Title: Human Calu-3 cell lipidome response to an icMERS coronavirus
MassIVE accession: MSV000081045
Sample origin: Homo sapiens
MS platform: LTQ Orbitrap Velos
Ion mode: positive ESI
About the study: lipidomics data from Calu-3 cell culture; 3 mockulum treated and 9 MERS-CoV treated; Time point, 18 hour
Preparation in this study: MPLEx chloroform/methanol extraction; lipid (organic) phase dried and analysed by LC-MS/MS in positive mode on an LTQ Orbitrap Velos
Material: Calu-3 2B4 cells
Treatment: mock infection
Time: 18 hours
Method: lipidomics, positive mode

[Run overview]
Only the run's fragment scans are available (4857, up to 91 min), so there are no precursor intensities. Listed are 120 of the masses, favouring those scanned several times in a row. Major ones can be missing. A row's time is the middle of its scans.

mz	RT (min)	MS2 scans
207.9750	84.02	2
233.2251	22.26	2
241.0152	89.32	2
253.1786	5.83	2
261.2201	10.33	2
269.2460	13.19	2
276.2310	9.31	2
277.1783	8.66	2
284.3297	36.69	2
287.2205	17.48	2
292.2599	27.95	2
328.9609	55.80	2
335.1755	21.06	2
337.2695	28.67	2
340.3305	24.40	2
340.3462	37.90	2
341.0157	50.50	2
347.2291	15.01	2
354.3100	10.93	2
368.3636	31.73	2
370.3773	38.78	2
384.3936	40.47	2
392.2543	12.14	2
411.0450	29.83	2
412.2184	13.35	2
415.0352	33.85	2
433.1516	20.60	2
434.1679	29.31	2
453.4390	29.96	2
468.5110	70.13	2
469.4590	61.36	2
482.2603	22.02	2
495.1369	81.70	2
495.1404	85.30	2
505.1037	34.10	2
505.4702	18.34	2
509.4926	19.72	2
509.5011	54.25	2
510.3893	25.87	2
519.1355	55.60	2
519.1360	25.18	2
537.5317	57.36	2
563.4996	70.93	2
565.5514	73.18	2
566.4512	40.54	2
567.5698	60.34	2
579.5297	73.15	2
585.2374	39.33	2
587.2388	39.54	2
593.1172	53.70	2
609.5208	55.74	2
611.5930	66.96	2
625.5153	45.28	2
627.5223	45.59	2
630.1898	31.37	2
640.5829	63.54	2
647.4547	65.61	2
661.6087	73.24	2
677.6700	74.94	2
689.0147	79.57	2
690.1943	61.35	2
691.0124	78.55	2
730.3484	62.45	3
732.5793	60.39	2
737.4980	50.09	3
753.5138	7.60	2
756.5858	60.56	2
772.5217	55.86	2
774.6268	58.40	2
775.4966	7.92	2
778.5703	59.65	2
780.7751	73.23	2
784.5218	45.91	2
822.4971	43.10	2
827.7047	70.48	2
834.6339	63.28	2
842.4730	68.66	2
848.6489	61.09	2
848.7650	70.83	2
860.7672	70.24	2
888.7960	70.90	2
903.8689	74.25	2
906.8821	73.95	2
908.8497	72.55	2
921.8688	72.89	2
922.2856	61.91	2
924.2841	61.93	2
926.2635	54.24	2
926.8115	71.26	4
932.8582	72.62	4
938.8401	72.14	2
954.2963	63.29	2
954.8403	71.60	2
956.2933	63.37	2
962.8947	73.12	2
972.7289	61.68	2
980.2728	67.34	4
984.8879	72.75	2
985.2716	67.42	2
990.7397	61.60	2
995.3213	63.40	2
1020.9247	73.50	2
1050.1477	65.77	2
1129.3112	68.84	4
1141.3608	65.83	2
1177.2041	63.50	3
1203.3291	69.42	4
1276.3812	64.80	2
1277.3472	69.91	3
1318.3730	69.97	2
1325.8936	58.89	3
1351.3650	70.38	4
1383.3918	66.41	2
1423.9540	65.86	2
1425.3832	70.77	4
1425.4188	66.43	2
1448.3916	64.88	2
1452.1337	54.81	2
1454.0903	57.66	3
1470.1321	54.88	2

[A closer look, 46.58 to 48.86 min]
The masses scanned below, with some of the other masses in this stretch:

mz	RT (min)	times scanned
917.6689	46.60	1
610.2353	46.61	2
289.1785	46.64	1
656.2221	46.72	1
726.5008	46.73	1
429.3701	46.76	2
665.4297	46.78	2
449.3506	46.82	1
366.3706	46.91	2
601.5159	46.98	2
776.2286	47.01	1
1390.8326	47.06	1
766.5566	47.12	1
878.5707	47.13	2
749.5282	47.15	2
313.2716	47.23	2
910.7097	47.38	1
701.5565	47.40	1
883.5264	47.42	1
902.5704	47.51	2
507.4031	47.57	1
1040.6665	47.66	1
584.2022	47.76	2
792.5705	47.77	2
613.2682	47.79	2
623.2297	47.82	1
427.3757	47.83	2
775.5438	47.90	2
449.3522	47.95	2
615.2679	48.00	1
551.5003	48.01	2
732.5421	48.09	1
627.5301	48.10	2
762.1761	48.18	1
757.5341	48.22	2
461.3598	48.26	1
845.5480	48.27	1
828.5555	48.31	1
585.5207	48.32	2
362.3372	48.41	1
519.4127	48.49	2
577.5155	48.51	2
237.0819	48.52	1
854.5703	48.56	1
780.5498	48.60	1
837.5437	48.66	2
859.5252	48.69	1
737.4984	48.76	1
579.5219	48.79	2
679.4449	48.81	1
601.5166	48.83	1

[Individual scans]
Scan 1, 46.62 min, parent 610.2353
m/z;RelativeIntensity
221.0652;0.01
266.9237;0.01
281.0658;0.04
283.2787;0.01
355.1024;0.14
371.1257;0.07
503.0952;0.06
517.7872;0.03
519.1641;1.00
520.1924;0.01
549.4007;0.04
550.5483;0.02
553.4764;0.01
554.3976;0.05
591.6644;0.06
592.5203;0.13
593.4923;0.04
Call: Likely siloxane background ion. This scan alone may not settle the call. (p = 0.93)

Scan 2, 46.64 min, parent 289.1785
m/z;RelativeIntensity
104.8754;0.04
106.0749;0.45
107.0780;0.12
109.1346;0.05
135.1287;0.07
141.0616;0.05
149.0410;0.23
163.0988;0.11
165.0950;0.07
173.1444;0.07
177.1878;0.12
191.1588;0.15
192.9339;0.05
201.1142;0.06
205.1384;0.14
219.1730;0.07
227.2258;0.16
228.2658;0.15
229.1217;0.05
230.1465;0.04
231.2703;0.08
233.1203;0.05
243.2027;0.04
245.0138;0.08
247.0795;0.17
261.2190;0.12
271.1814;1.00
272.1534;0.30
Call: Best ion formula, uncertain: C18H25O3+. This scan alone may not settle the call. Some main peaks are unassigned, so the spectrum may be mixed.

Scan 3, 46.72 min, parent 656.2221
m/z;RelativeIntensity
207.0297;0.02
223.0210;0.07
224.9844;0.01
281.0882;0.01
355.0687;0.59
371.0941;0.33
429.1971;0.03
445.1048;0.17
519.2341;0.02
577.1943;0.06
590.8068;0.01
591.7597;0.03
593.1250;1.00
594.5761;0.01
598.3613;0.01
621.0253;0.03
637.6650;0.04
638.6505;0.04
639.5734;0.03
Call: Likely siloxane background ion. This scan alone may not settle the call. (p = 0.93)

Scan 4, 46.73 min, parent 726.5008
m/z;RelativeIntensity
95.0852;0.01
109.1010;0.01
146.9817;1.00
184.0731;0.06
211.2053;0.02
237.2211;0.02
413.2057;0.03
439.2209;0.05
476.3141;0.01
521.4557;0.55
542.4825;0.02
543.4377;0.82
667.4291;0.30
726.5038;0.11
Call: Likely formula C38H74NO8P ([M+Na]+, ion C38H74NNaO8P+). (p = 0.87).
Assigned peaks: m/z 146.9817 C2H5NaO4P+ | m/z 439.2209 C21H37NaO6P+ | m/z 667.4291 C35H65NaO8P+ (loss of C3H9N) | m/z 726.5038 C38H74NNaO8P+ (precursor)

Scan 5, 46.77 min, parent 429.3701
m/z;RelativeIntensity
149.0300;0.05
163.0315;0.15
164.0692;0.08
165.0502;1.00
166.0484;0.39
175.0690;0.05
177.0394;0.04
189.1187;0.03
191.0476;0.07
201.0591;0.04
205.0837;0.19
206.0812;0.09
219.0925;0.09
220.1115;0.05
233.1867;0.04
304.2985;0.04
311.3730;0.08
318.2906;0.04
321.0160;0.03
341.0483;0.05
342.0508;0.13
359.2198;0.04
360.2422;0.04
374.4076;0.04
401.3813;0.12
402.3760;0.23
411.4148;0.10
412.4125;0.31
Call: Ion formula C29H49O2+; adduct and structure open. This scan alone may not settle the call. Some main peaks are unassigned, so the spectrum may be mixed.

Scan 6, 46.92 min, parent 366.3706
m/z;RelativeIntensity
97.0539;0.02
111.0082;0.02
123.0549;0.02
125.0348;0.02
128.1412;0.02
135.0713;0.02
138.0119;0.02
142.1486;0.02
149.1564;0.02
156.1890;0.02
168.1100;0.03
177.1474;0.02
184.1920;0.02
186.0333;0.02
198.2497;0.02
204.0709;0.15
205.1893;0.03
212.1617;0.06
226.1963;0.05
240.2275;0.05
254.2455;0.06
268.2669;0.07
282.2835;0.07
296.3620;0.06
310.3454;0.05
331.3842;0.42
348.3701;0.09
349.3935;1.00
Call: Ion formula C24H48NO+; adduct and structure open. This scan alone may not settle the call. Some main peaks are unassigned, so the spectrum may be mixed.

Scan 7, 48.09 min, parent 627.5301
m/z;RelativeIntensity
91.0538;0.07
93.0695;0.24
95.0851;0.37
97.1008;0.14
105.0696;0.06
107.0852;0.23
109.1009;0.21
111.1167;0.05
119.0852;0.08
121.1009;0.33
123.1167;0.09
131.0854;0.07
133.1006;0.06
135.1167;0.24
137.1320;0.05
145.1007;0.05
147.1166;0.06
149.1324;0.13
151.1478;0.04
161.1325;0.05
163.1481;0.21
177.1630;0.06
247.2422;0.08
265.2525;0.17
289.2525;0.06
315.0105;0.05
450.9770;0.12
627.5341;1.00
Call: Likely formula C41H72O5 ([M+H-H2O]+, ion C41H71O4+). (p = 0.98).
Assigned peaks: m/z 91.0538 C7H7+ | m/z 93.0695 C7H9+ | m/z 95.0851 C7H11+ | m/z 97.1008 C7H13+ | m/z 105.0696 C8H9+ | m/z 107.0852 C8H11+ | m/z 109.1009 C8H13+ | m/z 111.1167 C8H15+ | m/z 119.0852 C9H11+ | m/z 121.1009 C9H13+ | m/z 123.1167 C9H15+ | m/z 131.0854 C10H11+ | m/z 133.1006 C10H13+ | m/z 135.1167 C10H15+ | m/z 137.1320 C10H17+ | m/z 145.1007 C11H13+ | m/z 147.1166 C11H15+ | m/z 149.1324 C11H17+ | m/z 151.1478 C11H19+ | m/z 161.1325 C12H17+ | m/z 163.1481 C12H19+ | m/z 177.1630 C13H21+ | m/z 247.2422 C18H31+ | m/z 265.2525 C18H33O+ | m/z 289.2525 C20H33O+ | m/z 627.5341 C41H71O4+ (precursor)

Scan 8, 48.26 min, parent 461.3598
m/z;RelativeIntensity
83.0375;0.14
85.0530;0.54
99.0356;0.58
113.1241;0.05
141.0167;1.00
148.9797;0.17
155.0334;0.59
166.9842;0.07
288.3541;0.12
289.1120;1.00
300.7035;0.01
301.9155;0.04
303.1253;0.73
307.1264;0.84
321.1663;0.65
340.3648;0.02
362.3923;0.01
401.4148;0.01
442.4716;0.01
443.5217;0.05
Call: Ion formula C29H49O4+; adduct and structure open. This scan alone may not settle the call. Some main peaks are unassigned, so the spectrum may be mixed.

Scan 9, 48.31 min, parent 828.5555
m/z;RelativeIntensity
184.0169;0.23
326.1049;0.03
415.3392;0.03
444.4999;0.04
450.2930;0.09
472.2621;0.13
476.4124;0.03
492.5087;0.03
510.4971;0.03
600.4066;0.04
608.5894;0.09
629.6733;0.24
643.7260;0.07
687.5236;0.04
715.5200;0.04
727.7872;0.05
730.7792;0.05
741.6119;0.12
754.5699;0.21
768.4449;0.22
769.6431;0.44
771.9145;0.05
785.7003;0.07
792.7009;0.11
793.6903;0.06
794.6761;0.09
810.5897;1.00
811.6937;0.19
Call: Best ion formula, uncertain: C41H83NO13P+. This ion alone may not settle the call. Some main peaks are unassigned, so the spectrum may be mixed.

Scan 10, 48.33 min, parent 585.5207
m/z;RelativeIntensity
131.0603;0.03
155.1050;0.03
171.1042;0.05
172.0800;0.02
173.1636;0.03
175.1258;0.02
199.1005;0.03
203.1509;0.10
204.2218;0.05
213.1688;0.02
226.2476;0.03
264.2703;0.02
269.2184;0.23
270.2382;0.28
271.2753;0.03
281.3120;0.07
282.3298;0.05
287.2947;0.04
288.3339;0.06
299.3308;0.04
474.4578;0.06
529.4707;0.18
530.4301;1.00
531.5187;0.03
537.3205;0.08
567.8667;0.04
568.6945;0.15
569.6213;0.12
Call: Best ion formula, uncertain: C39H69O3+. This ion alone may not settle the call. Some main peaks are unassigned, so the spectrum may be mixed.

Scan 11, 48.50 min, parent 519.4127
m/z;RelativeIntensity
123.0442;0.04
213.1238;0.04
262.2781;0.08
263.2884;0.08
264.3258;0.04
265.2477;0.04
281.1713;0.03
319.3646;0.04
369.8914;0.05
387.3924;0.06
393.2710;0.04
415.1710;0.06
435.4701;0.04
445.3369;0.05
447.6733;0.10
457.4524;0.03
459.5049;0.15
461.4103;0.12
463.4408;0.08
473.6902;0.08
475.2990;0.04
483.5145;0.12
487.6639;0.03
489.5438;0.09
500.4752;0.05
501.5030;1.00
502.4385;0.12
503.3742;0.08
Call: Best ion formula, uncertain: C31H55N2O4+. This scan alone may not settle the call.

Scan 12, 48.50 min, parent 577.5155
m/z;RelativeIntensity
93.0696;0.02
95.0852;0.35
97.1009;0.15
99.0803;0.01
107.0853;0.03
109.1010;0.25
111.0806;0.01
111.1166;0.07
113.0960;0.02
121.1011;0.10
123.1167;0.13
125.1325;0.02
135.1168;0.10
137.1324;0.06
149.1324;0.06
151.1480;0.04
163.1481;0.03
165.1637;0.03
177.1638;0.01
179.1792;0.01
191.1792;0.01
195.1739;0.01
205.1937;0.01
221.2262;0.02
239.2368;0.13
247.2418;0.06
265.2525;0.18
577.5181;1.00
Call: Ion formula C37H69O4+; adduct and structure open. (p = 1.00). Class: Glycerolipids.
Assigned peaks: m/z 93.0696 C7H9+ | m/z 95.0852 C7H11+ | m/z 97.1009 C7H13+ | m/z 99.0803 C6H11O+ | m/z 107.0853 C8H11+ | m/z 109.1010 C8H13+ | m/z 111.1166 C8H15+ | m/z 113.0960 C7H13O+ | m/z 121.1011 C9H13+ | m/z 123.1167 C9H15+ | m/z 125.1325 C9H17+ | m/z 135.1168 C10H15+ | m/z 137.1324 C10H17+ | m/z 149.1324 C11H17+ | m/z 151.1480 C11H19+ | m/z 163.1481 C12H19+ | m/z 165.1637 C12H21+ | m/z 221.2262 C16H29+ | m/z 239.2368 C16H31O+ | m/z 247.2418 C18H31+ | m/z 265.2525 C18H33O+ | m/z 577.5181 C37H69O4+ (precursor)

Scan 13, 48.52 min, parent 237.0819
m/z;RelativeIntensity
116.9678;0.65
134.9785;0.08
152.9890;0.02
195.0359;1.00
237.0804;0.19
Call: Likely inorganic or metal-containing ion. (p = 0.93)

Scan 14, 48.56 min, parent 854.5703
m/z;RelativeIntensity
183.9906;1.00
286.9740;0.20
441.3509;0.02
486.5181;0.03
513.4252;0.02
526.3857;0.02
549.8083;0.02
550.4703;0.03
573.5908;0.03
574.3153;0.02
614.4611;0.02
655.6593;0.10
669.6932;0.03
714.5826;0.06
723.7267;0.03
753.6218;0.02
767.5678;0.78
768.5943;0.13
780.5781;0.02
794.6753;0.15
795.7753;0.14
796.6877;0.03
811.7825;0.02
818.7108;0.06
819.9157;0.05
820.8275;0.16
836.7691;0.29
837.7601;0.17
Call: Best ion formula, uncertain: C43H85NO13P+. This scan alone may not settle the call.

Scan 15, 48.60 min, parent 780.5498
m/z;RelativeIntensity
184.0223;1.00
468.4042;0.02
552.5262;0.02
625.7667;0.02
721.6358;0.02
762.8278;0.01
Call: Best ion formula, uncertain: C44H79NO8P+. This scan alone may not settle the call.

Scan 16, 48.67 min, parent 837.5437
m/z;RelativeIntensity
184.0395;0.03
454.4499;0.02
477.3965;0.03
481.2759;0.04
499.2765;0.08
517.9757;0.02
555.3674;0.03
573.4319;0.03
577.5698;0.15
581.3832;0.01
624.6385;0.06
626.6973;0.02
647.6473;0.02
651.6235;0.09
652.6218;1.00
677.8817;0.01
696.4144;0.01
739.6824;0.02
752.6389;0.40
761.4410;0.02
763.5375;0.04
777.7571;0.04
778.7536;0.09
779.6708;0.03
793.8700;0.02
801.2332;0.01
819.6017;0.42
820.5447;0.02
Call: Best ion formula, uncertain: C43H82O13P+. This ion alone may not settle the call. Some main peaks are unassigned, so the spectrum may be mixed.

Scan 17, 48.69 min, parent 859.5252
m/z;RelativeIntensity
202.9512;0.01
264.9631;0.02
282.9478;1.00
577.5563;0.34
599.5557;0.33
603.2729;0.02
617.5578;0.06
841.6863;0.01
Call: Tentatively the lipid PI 34:1 (C43H81O13P, [M+Na]+). This scan alone may not settle the call. (p = 0.67).
Assigned peaks: m/z 282.9478 C6H4O11P+ | m/z 577.5563 C38H73O3+

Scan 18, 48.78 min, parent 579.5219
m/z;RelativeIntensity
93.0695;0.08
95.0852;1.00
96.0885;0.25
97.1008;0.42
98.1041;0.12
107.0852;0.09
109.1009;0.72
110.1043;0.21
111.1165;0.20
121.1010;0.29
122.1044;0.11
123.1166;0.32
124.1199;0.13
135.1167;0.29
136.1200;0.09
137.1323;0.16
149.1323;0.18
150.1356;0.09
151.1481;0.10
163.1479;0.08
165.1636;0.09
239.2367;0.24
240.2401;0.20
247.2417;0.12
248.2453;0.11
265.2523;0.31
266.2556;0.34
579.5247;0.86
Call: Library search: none. Tentative formulas, best first: C39H67N2O+, score 0.11. Fragments with one fitting formula: 165.1636 C12H21+, 163.1479 C12H19+, 151.1481 C11H19+, 149.1323 C11H17+, 137.1323 C10H17+, 135.1167 C10H15+, 123.1166 C9H15+, 121.1010 C9H13+, 111.1165 C8H15+, 109.1009 C8H13+, 107.0852 C8H11+, 97.1008 C7H13+, 95.0852 C7H11+, 93.0695 C7H9+.

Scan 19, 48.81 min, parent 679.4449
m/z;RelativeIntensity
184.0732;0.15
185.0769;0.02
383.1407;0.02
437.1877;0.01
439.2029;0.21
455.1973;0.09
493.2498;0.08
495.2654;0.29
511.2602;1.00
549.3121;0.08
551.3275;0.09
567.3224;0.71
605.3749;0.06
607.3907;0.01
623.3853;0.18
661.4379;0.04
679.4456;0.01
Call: Best ion formula, uncertain: C42H64O5P+. (p = 0.53).
Chance of each structure for C42H63O5P [M+H]+: CC(C)(C)c1ccc(OP(=O)(Oc2ccc(C(C)(C)C)cc2C(C)(C)C)Oc2ccc(C(C)(C)CO)cc2C(C)(C)C)c(C(C)(C)C)c1 (in silico), p=0.14 | something else, p=0.86
Assigned peaks: m/z 439.2029 C26H32O4P+ | m/z 455.1973 C26H32O5P+ | m/z 493.2498 C30H38O4P+ | m/z 495.2654 C30H40O4P+ | m/z 511.2602 C30H40O5P+ | m/z 549.3121 C34H46O4P+ | m/z 551.3275 C34H48O4P+ | m/z 567.3224 C34H48O5P+ | m/z 605.3749 C38H54O4P+ (loss of C4H10O) | m/z 623.3853 C38H56O5P+ (loss of C4H8) | m/z 661.4379 C42H62O4P+ (loss of H2O) | m/z 679.4456 C42H64O5P+ (precursor)

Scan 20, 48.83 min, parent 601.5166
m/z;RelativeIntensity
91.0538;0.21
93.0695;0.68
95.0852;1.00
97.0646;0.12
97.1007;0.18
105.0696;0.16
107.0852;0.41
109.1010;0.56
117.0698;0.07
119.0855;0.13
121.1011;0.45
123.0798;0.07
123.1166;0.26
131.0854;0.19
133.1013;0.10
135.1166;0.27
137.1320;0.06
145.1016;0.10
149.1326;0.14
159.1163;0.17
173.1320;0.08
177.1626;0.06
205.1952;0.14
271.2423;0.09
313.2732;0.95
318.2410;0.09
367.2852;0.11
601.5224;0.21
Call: Best ion formula, uncertain: C39H69O4+.
Assigned peaks: m/z 91.0538 C7H7+ | m/z 93.0695 C7H9+ | m/z 95.0852 C7H11+ | m/z 97.0646 C6H9O+ | m/z 97.1007 C7H13+ | m/z 105.0696 C8H9+ | m/z 107.0852 C8H11+ | m/z 109.1010 C8H13+ | m/z 117.0698 C9H9+ | m/z 119.0855 C9H11+ | m/z 121.1011 C9H13+ | m/z 123.0798 C8H11O+ | m/z 123.1166 C9H15+ | m/z 131.0854 C10H11+ | m/z 133.1013 C10H13+ | m/z 135.1166 C10H15+ | m/z 137.1320 C10H17+ | m/z 145.1016 C11H13+ | m/z 149.1326 C11H17+ | m/z 159.1163 C12H15+ | m/z 173.1320 C13H17+ | m/z 177.1626 C13H21+ | m/z 205.1952 C15H25+ | m/z 271.2423 C20H31+ | m/z 313.2732 C19H37O3+ | m/z 367.2852 C22H39O4+ | m/z 601.5224 C39H69O4+ (precursor)

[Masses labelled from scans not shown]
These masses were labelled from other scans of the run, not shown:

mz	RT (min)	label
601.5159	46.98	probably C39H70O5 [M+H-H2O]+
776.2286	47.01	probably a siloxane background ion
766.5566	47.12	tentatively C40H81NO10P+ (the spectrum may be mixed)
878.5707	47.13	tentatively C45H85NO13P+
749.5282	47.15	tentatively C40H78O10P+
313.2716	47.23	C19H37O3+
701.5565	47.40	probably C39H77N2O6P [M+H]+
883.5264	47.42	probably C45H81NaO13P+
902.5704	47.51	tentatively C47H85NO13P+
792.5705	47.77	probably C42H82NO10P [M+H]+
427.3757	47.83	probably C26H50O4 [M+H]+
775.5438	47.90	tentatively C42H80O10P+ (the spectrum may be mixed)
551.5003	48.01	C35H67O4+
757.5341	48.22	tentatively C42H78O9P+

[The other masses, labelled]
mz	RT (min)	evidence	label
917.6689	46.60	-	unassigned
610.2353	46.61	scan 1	probably a siloxane background ion
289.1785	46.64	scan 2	tentatively C18H25O3+ (the spectrum may be mixed)
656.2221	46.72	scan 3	probably a siloxane background ion
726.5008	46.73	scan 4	probably C38H74NO8P [M+Na]+
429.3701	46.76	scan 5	probably C29H49O2+ (the spectrum may be mixed)
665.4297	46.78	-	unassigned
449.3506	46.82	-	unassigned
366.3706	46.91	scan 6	probably C24H48NO+ (the spectrum may be mixed)
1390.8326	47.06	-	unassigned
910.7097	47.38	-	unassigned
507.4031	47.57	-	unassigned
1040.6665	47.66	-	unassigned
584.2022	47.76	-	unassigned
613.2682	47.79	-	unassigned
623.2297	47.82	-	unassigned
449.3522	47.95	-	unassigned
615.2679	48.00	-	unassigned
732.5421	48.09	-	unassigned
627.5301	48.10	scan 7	probably C41H72O5 [M+H-H2O]+
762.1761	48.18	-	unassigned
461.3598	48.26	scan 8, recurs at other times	probably C29H49O4+ (the spectrum may be mixed) (perhaps background, or a peak's tail)
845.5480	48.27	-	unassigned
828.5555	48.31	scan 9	tentatively C41H83NO13P+ (the spectrum may be mixed)
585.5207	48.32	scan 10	tentatively C39H69O3+ (the spectrum may be mixed)
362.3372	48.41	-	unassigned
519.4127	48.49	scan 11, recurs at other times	tentatively C31H55N2O4+ (perhaps background, or a peak's tail)
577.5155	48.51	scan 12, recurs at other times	C37H69O4+ (perhaps background, or a peak's tail)
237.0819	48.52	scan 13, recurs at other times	probably an inorganic or metal-containing ion (perhaps background, or a peak's tail)
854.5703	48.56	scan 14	tentatively C43H85NO13P+
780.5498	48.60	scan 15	tentatively C44H79NO8P+
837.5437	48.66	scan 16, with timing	probably [M+H]+ of the molecule that gives 859.5252 (tentatively PI 34:1)
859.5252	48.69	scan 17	tentatively PI 34:1, C43H81O13P [M+Na]+
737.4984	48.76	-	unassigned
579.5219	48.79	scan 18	unassigned
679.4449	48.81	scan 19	tentatively C42H64O5P+
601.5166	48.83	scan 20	tentatively C39H69O4+

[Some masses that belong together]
- At 48.69 min, 2 masses probably come from one molecule, tentatively PI 34:1 (C43H81O13P): 859.5252 [M+Na]+ and 837.5437 [M+H]+.